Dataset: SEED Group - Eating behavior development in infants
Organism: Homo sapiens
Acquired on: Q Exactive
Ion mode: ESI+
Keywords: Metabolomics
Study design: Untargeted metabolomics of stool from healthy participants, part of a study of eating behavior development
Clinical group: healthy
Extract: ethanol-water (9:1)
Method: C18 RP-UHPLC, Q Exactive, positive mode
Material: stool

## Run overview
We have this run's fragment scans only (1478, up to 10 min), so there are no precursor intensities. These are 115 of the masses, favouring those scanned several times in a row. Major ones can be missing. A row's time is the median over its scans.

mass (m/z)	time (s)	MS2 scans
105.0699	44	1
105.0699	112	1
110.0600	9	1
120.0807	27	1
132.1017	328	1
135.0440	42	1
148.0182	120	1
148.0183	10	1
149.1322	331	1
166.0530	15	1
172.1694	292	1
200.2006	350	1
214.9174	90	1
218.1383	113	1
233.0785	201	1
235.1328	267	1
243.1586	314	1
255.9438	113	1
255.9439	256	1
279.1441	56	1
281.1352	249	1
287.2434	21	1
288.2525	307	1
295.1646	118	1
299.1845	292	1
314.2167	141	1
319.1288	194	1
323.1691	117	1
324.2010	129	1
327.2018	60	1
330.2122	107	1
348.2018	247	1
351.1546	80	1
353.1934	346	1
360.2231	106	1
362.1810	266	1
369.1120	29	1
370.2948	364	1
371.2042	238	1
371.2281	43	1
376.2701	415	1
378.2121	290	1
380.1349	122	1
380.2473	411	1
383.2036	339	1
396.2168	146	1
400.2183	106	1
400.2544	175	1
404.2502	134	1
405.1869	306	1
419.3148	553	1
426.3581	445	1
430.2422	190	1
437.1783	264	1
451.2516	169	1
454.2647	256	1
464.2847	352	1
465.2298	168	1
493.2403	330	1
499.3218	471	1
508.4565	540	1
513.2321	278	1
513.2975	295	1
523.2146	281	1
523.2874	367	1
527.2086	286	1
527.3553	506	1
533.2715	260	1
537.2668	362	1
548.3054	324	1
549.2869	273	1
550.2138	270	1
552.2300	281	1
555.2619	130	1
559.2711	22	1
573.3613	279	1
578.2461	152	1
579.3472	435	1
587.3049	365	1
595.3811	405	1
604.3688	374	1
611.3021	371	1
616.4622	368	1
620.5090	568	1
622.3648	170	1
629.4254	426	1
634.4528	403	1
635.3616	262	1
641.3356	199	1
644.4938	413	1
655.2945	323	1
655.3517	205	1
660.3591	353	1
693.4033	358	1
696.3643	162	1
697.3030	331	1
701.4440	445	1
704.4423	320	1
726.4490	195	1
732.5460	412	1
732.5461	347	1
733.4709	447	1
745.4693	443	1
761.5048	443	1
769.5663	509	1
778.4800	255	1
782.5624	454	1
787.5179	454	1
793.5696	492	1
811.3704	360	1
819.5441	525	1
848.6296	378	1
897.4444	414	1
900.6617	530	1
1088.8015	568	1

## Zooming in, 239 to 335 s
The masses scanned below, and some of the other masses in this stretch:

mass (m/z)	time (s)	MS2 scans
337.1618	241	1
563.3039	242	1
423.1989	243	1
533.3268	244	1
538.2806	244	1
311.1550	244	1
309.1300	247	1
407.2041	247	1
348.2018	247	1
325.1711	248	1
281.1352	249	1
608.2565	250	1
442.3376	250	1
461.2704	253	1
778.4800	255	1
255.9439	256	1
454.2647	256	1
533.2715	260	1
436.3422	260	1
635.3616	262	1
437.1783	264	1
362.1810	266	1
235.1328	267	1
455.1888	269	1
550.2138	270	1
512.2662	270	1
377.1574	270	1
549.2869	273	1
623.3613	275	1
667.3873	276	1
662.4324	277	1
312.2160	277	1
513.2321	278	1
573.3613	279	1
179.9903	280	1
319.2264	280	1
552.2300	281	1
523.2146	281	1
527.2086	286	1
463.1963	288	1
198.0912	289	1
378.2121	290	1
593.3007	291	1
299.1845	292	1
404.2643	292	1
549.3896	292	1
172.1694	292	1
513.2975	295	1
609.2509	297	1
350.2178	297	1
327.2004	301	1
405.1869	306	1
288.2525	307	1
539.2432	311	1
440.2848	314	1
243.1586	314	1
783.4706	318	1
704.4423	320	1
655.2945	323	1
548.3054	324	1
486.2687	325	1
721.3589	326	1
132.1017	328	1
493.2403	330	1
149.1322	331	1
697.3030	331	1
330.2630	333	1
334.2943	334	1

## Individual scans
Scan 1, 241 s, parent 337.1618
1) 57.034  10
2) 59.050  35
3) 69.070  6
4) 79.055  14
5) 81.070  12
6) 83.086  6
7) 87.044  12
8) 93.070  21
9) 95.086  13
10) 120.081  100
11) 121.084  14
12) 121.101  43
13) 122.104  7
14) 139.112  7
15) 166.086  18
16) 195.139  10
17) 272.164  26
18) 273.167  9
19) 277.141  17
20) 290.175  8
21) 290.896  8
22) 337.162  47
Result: Neutral losses: C2H4O2 to 277.141. Small ions: 121.101 C9H13+, 120.081 C8H10N+, 93.070 C7H9+, 79.055 C6H7+, 59.050 C3H7O+. Commonly read as 120.081 (phenylalanine immonium), though other structures fit. No formula scored well. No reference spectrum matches.

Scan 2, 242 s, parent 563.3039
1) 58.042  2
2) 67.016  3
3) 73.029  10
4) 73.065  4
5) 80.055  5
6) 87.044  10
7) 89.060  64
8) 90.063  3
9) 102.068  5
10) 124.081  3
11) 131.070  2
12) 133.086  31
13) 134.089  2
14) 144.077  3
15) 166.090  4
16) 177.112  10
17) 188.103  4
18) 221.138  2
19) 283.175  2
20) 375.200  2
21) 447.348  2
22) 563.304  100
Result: C25H48NaO12+; most likely C25H48O12 as [M+Na]+. No structure assigned. This ion alone may not settle the call.

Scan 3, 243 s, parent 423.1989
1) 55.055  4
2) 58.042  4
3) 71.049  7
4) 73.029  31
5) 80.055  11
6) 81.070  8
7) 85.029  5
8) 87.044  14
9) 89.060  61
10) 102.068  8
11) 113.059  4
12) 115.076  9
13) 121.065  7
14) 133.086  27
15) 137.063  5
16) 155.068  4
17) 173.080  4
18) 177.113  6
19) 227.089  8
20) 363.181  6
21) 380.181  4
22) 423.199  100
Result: Fragments: 89.060 C4H9O2+, 73.029 C3H5O2+. C20H32NaO8+; most likely C20H32O8 as [M+Na]+. No structure assigned.

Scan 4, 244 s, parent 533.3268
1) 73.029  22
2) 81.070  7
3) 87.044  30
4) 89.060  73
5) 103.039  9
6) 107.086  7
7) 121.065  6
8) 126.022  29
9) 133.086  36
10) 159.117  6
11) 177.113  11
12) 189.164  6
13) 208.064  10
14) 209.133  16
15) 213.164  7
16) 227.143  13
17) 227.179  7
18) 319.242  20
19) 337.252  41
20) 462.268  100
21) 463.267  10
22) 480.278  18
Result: Assigned product ions: 462.268 C26H40NO4S+, 126.022 C2H8NO3S+, 87.044 C4H7O2+, 73.029 C3H5O2+. Tentatively taurohyocholic acid, CC(CCC(=O)NCCS(=O)(=O)O)C1CCC2C3C(O)C(O)C4CC(O)CCC4(C)C3CCC12C or a related isomer (C26H45NO7S, [M+NH4]+).
Chance of each structure for C26H45NO7S [M+NH4]+:
0.11 taurohyocholic acid, CC(CCC(=O)NCCS(=O)(=O)O)C1CCC2C3C(O)C(O)C4CC(O)CCC4(C)C3CCC12C
0.09 CC(CCC(=O)NCCS(=O)(=O)O)C1CCC2C3(O)CCC4CC(O)CCC4(C)C3CC(O)C12C
0.80 none of these

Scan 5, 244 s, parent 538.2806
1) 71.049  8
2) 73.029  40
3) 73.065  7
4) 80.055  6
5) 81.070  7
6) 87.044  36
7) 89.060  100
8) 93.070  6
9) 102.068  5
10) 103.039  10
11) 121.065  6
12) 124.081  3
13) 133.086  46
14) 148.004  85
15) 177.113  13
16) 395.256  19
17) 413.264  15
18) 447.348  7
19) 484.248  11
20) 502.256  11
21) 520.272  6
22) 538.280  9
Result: Appears at about the same time as scan 4, and the two masses fit one molecule, C26H45NO7S, as [M+NH4]+ there and [M+Na]+ here. From this scan alone: Neutral losses: 3 H2O to 484.248. Peaks explained: 148.004 C2H7NNaO3S+, 73.029 C3H5O2+. Tentatively Taurocholic acid, CC(CCC(=O)NCCS(=O)(=O)O)C1CCC2C3C(O)CC4CC(O)CCC4(C)C3CC(O)C12C or a related isomer (C26H45NO7S, [M+Na]+). Likely class: Steroids and steroid derivatives.

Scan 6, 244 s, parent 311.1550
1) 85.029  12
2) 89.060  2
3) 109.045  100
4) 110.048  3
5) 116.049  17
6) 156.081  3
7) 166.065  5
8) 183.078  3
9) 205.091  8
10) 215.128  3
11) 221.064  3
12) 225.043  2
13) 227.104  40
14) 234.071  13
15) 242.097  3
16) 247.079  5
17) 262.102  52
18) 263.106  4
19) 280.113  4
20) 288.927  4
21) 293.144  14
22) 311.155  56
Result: Fragments: 262.102 C18H13FN+, 109.045 C7H6F+. N-desmethyl-citalopram, CNCCCC1(c2ccc(F)cc2)OCc2cc(C#N)ccc21; C19H19FN2O, [M+H]+. No standard was run. Likely class: Benzene and substituted derivatives.
Chance of each structure for C19H19FN2O [M+H]+:
0.93 N-desmethyl-citalopram, CNCCCC1(c2ccc(F)cc2)OCc2cc(C#N)ccc21
0.07 none of these

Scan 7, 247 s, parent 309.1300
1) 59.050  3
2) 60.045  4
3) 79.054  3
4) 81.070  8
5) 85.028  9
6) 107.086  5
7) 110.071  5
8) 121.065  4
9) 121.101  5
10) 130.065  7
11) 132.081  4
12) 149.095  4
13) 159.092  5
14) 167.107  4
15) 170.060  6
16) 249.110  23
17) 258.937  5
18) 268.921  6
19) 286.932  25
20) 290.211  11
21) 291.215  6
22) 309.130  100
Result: Neutral losses: C2H4O2 to 249.110. Assigned ions: 249.110 C12H18NaO4+, 121.101 C9H13+, 121.065 C8H9O+, 107.086 C8H11+, 85.028 C4H5O2+, 81.070 C6H9+. C14H22NaO6+; most likely C14H22O6 as [M+Na]+. No structure assigned.

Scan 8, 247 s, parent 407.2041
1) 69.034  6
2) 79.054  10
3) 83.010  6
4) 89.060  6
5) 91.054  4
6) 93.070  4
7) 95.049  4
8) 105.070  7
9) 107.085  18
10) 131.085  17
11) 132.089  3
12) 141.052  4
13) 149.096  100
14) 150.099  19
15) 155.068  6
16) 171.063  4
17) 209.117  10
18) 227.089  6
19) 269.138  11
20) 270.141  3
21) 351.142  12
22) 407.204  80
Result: Neutral losses: C4H8 to 351.142. Assigned ions: 351.142 C16H24NaO7+, 149.096 C10H13O+, 131.085 C10H11+, 107.085 C8H11+. C20H32NaO7+; most likely C20H32O7 as [M+Na]+. No structure assigned.

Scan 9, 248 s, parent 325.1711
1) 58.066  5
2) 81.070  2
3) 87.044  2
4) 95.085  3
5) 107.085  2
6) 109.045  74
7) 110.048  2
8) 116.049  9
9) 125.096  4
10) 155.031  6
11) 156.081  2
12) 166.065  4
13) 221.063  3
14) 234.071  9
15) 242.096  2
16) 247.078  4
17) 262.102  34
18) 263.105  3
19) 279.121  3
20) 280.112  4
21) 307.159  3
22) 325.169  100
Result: The precursor loses C2H7N (dimethylamine or ethylamine) to 280.112. Marker ions: 109.045 fluorobenzyl, 58.066 dimethyliminium. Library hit: Citalopram; C20H21FN2O; [M+H]+; C(CN(C)C)CC1(c2ccc(F)cc2)OCc2cc(C#N)ccc21. Stereochemistry is not determined.

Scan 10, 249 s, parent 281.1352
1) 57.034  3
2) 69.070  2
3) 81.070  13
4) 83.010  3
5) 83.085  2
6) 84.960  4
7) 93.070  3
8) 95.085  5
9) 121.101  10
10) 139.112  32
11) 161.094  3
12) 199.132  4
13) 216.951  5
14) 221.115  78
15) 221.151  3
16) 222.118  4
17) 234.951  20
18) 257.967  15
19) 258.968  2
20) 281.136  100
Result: Likely metal adduct ion.

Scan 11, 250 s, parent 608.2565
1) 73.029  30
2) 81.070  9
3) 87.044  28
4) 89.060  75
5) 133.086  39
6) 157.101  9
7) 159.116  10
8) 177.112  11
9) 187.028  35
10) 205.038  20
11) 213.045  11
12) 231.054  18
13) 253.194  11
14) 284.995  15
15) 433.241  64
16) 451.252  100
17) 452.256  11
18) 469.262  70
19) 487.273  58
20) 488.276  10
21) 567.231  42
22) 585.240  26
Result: Small ions: 159.116 C12H15+, 157.101 C12H13+, 89.060 C4H9O2+, 87.044 C4H7O2+, 73.029 C3H5O2+. Commonly read as 89.060 (polyethylene glycol unit), though other structures fit. No formula scored well. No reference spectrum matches.

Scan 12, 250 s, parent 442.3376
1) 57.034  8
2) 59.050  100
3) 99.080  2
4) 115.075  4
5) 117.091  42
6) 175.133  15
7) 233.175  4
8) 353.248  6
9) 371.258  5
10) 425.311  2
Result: Assigned product ions: 233.175 C12H25O4+, 175.133 C9H19O3+, 117.091 C6H13O2+, 59.050 C3H7O+, 57.034 C3H5O+. [M+NH4]+ of C21H44O8, probably PPG (7), CC(O)COC(C)COC(C)COC(C)COC(C)COC(C)COC(C)CO. Likely class: Organooxygen compounds.
Chance of each structure for C21H44O8 [M+NH4]+:
0.86 PPG (7), CC(O)COC(C)COC(C)COC(C)COC(C)COC(C)COC(C)CO
0.03 CC(O)COCC(C)OCC(C)OCC(C)OCC(C)OCC(C)OCC(C)O
0.11 none of these

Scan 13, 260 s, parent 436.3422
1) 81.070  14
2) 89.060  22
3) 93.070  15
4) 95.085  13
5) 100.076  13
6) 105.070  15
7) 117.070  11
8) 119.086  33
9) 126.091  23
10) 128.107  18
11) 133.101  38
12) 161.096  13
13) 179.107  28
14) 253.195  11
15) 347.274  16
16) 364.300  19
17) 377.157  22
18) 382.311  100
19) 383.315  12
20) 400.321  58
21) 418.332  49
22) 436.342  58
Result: Assigned product ions: 400.321 C26H42NO2+, 382.311 C26H40NO+. C26H46NO4+; most likely C26H45NO4 as [M+H]+. No structure assigned. Likely class: Steroids and steroid derivatives.

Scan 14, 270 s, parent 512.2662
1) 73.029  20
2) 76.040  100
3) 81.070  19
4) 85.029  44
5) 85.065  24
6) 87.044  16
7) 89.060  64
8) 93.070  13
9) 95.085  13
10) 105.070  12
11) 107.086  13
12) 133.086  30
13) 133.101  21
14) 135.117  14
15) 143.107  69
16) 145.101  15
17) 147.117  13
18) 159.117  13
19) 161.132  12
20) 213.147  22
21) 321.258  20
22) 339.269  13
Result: Assigned ions: 321.258 C24H33+, 213.147 C12H21O3+, 143.107 C8H15O2+, 85.065 C5H9O+, 85.029 C4H5O2+, 76.040 C2H6NO2+. Composition C26H42NO7S+; not identified further. Likely class: Steroids and steroid derivatives.
Chance of each structure:
0.12 CC(CCC(=O)NCC(=O)O)C1CCC2C3CC=C4CC(OS(=O)(=O)O)CCC4(C)C3CCC12C as [M+H]+
0.04 CC(CCC(=O)NCC(=O)O)C1CCC2C3C(O)CC4CC(OS(=O)(=O)O)CCC4(C)C3CCC12C as [M+H-H2O]+
0.84 none of these

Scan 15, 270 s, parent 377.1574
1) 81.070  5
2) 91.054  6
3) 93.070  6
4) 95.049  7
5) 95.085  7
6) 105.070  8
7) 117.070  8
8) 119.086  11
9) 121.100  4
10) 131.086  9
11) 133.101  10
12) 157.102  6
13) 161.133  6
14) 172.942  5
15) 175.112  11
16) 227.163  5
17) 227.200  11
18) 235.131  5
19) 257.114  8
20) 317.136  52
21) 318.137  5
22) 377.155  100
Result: Assigned product ions: 317.136 C16H22NaO5+, 175.112 C12H15O+, 119.086 C9H11+. C18H26NaO7+; most likely C18H26O7 as [M+Na]+. No structure assigned.
Chance of each structure for C18H26O7 [M+Na]+:
0.33 CC(=O)OCC(OC(C)=O)C(OC(C)=O)C1CC(C)=C(C)CC1C=O
0.03 COC(=O)C=CCCCCC1C(OC(C)=O)CC(OC(C)=O)C1C=O
0.03 COC(=O)CC=C(C)C(C)C1C=CC(OC(C)=O)C(COC(C)=O)O1
0.61 none of these

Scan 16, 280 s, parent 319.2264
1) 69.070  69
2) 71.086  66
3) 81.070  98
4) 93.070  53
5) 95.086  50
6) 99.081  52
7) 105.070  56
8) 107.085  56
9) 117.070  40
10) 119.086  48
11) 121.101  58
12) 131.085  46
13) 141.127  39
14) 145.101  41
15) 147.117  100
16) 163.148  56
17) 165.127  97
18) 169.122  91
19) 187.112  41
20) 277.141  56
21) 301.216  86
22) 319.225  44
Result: Fragment formulas: 301.216 C20H29O2+, 169.122 C10H17O2+, 165.127 C11H17O+, 147.117 C11H15+, 81.070 C6H9+, 69.070 C5H9+. Composition C20H31O3+; not identified further.

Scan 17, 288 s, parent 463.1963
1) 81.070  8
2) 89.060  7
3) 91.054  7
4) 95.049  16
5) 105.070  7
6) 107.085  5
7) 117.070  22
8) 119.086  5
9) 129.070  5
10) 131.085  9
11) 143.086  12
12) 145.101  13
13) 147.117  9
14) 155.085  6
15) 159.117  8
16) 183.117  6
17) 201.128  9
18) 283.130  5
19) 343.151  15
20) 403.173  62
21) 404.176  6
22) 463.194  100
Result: Peaks explained: 403.173 C20H28NaO7+, 343.151 C18H24NaO5+, 145.101 C11H13+, 143.086 C11H11+, 117.070 C9H9+, 95.049 C6H7O+. C22H32NaO9+; most likely C22H32O9 as [M+Na]+. No structure assigned.

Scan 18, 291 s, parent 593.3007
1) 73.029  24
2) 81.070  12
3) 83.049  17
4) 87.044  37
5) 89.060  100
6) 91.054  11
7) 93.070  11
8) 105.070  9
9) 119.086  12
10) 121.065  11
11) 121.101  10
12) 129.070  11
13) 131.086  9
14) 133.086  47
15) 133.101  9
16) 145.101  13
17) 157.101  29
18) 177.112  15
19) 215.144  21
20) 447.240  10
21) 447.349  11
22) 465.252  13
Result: Small ions: 157.101 C12H13+, 89.060 C4H9O2+, 87.044 C4H7O2+, 83.049 C5H7O+, 73.029 C3H5O2+. Commonly read as 89.060 (polyethylene glycol unit), though other structures fit. No formula scored well. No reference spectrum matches.

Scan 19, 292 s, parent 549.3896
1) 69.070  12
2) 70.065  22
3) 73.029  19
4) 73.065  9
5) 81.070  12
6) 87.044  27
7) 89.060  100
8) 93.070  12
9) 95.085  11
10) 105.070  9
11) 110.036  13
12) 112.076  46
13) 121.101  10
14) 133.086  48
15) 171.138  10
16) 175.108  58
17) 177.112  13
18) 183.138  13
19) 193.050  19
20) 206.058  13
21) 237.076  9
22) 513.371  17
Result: Neutral losses: 2 H2O to 513.371. Assigned ions: 193.050 C10H9O4+, 175.108 C7H15N2O3+, 112.076 C6H10NO+, 87.044 C4H7O2+, 73.029 C3H5O2+, 70.065 C4H8N+. Best ion formula, uncertain: C31H53N2O6+.

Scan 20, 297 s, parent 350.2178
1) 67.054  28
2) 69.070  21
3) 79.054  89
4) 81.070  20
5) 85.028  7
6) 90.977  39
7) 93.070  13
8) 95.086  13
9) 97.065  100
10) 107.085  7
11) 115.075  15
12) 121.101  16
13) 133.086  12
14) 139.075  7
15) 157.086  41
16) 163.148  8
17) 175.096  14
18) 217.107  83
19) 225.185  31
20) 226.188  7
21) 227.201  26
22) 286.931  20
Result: Fragment formulas: 97.065 C6H9O+, 79.054 C6H7+. C16H32NO7+; most likely C16H28O7 as [M+NH4]+. No structure assigned.

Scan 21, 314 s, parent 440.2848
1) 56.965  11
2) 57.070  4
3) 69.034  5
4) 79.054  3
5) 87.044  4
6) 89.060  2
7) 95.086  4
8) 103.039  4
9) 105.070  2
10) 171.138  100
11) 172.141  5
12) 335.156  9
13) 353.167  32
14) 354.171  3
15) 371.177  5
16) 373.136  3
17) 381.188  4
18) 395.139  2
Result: Fragment formulas: 171.138 C10H19O2+, 103.039 C4H7O3+, 87.044 C4H7O2+, 69.034 C4H5O+. C20H42NO9+; most likely C20H38O9 as [M+NH4]+. No structure assigned.
Chance of each structure for C20H38O9 [M+NH4]+:
0.48 CCCCCCCC(=O)OCCOCCOCCOCCOCCOCC(=O)O
0.14 CCCCC(CC)C(=O)OCCOCCOCCOCCOCCOCC(=O)O
0.38 none of these

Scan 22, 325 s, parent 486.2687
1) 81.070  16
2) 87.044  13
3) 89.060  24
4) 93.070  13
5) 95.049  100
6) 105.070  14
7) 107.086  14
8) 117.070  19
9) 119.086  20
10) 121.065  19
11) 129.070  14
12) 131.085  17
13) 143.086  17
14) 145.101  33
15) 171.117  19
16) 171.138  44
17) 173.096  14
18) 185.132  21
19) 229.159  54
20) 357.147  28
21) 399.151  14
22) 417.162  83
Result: Assigned ions: 229.159 C16H21O+, 171.138 C10H19O2+, 145.101 C11H13+, 95.049 C6H7O+. C24H40NO9+; most likely C24H36O9 as [M+NH4]+. No structure assigned.

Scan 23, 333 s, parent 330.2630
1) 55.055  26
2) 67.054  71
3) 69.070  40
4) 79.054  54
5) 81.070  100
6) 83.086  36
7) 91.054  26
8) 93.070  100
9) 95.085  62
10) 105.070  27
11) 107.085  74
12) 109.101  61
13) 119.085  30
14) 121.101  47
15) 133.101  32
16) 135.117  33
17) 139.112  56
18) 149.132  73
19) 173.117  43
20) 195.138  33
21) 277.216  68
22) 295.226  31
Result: Fragments: 149.132 C11H17+, 107.085 C8H11+, 93.070 C7H9+, 81.070 C6H9+. C18H36NO4+; most likely C18H32O4 as [M+NH4]+. No structure assigned. Likely class: Fatty Acyls.

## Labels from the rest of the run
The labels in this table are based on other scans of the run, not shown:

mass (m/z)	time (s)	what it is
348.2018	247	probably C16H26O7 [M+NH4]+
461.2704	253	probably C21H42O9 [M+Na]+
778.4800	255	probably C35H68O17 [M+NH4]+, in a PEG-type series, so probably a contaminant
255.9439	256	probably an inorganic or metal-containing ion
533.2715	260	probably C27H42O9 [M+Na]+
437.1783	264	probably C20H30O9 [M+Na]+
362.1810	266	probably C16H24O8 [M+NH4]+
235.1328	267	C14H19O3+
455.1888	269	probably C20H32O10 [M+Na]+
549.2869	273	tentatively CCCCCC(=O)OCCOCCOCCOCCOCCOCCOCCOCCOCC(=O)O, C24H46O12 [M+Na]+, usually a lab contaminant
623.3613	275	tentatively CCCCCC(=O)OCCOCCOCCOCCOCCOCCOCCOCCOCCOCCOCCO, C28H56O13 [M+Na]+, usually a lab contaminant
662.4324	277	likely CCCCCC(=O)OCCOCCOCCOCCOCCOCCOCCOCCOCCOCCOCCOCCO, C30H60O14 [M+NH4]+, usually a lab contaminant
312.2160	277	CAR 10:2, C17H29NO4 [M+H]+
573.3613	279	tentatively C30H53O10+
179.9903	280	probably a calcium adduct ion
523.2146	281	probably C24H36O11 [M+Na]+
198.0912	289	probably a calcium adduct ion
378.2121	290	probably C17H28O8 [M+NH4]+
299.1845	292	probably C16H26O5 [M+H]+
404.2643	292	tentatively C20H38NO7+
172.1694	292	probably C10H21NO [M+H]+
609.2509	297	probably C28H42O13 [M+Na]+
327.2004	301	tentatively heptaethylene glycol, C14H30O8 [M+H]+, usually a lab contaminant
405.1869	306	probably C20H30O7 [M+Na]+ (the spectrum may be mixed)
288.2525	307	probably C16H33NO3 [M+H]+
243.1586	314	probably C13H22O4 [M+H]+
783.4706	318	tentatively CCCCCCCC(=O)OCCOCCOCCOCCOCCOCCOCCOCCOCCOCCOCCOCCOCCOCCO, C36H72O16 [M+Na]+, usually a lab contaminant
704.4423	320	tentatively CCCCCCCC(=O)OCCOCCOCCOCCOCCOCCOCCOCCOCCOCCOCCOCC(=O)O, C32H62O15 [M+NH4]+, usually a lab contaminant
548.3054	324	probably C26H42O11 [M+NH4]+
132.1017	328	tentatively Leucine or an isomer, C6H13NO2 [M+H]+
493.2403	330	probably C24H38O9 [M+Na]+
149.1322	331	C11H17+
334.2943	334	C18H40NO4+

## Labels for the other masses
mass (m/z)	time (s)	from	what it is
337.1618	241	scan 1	unknown
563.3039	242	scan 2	probably C25H48O12 [M+Na]+
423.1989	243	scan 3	probably C20H32O8 [M+Na]+
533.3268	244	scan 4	tentatively taurohyocholic acid or an isomer, C26H45NO7S [M+NH4]+
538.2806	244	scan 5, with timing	tentatively Taurocholic acid or an isomer, C26H45NO7S [M+Na]+, though it may just be [M+Na]+ of the molecule that gives 533.3268 (tentatively taurohyocholic acid or an isomer)
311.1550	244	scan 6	N-desmethyl-citalopram, C19H19FN2O [M+H]+
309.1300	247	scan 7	probably C14H22O6 [M+Na]+
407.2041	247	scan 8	probably C20H32O7 [M+Na]+
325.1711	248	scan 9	putatively Citalopram, C20H21FN2O [M+H]+
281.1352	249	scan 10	probably a metal adduct ion
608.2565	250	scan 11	unknown
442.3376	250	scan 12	likely PPG (7), C21H44O8 [M+NH4]+, usually a lab contaminant
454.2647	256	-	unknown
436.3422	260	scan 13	probably C26H45NO4 [M+H]+
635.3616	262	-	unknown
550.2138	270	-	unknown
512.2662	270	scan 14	C26H42NO7S+
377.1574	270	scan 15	probably C18H26O7 [M+Na]+
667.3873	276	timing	probably [M+Na]+ of the molecule that gives 662.4324 (C30H60O14), usually a lab contaminant
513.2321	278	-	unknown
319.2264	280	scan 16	C20H31O3+
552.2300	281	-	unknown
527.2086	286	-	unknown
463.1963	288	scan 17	probably C22H32O9 [M+Na]+
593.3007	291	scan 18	unknown
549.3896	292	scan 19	tentatively C31H53N2O6+
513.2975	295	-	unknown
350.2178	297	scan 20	probably C16H28O7 [M+NH4]+
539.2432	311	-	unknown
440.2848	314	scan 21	probably C20H38O9 [M+NH4]+
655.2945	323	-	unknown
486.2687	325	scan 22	probably C24H36O9 [M+NH4]+
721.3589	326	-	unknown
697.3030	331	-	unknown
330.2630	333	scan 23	probably C18H32O4 [M+NH4]+

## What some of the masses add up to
- At 277 s, 2 masses probably come from one molecule, likely CCCCCC(=O)OCCOCCOCCOCCOCCOCCOCCOCCOCCOCCOCCOCCO (C30H60O14), usually a lab contaminant: 662.4324 [M+NH4]+ and 667.3873 [M+Na]+.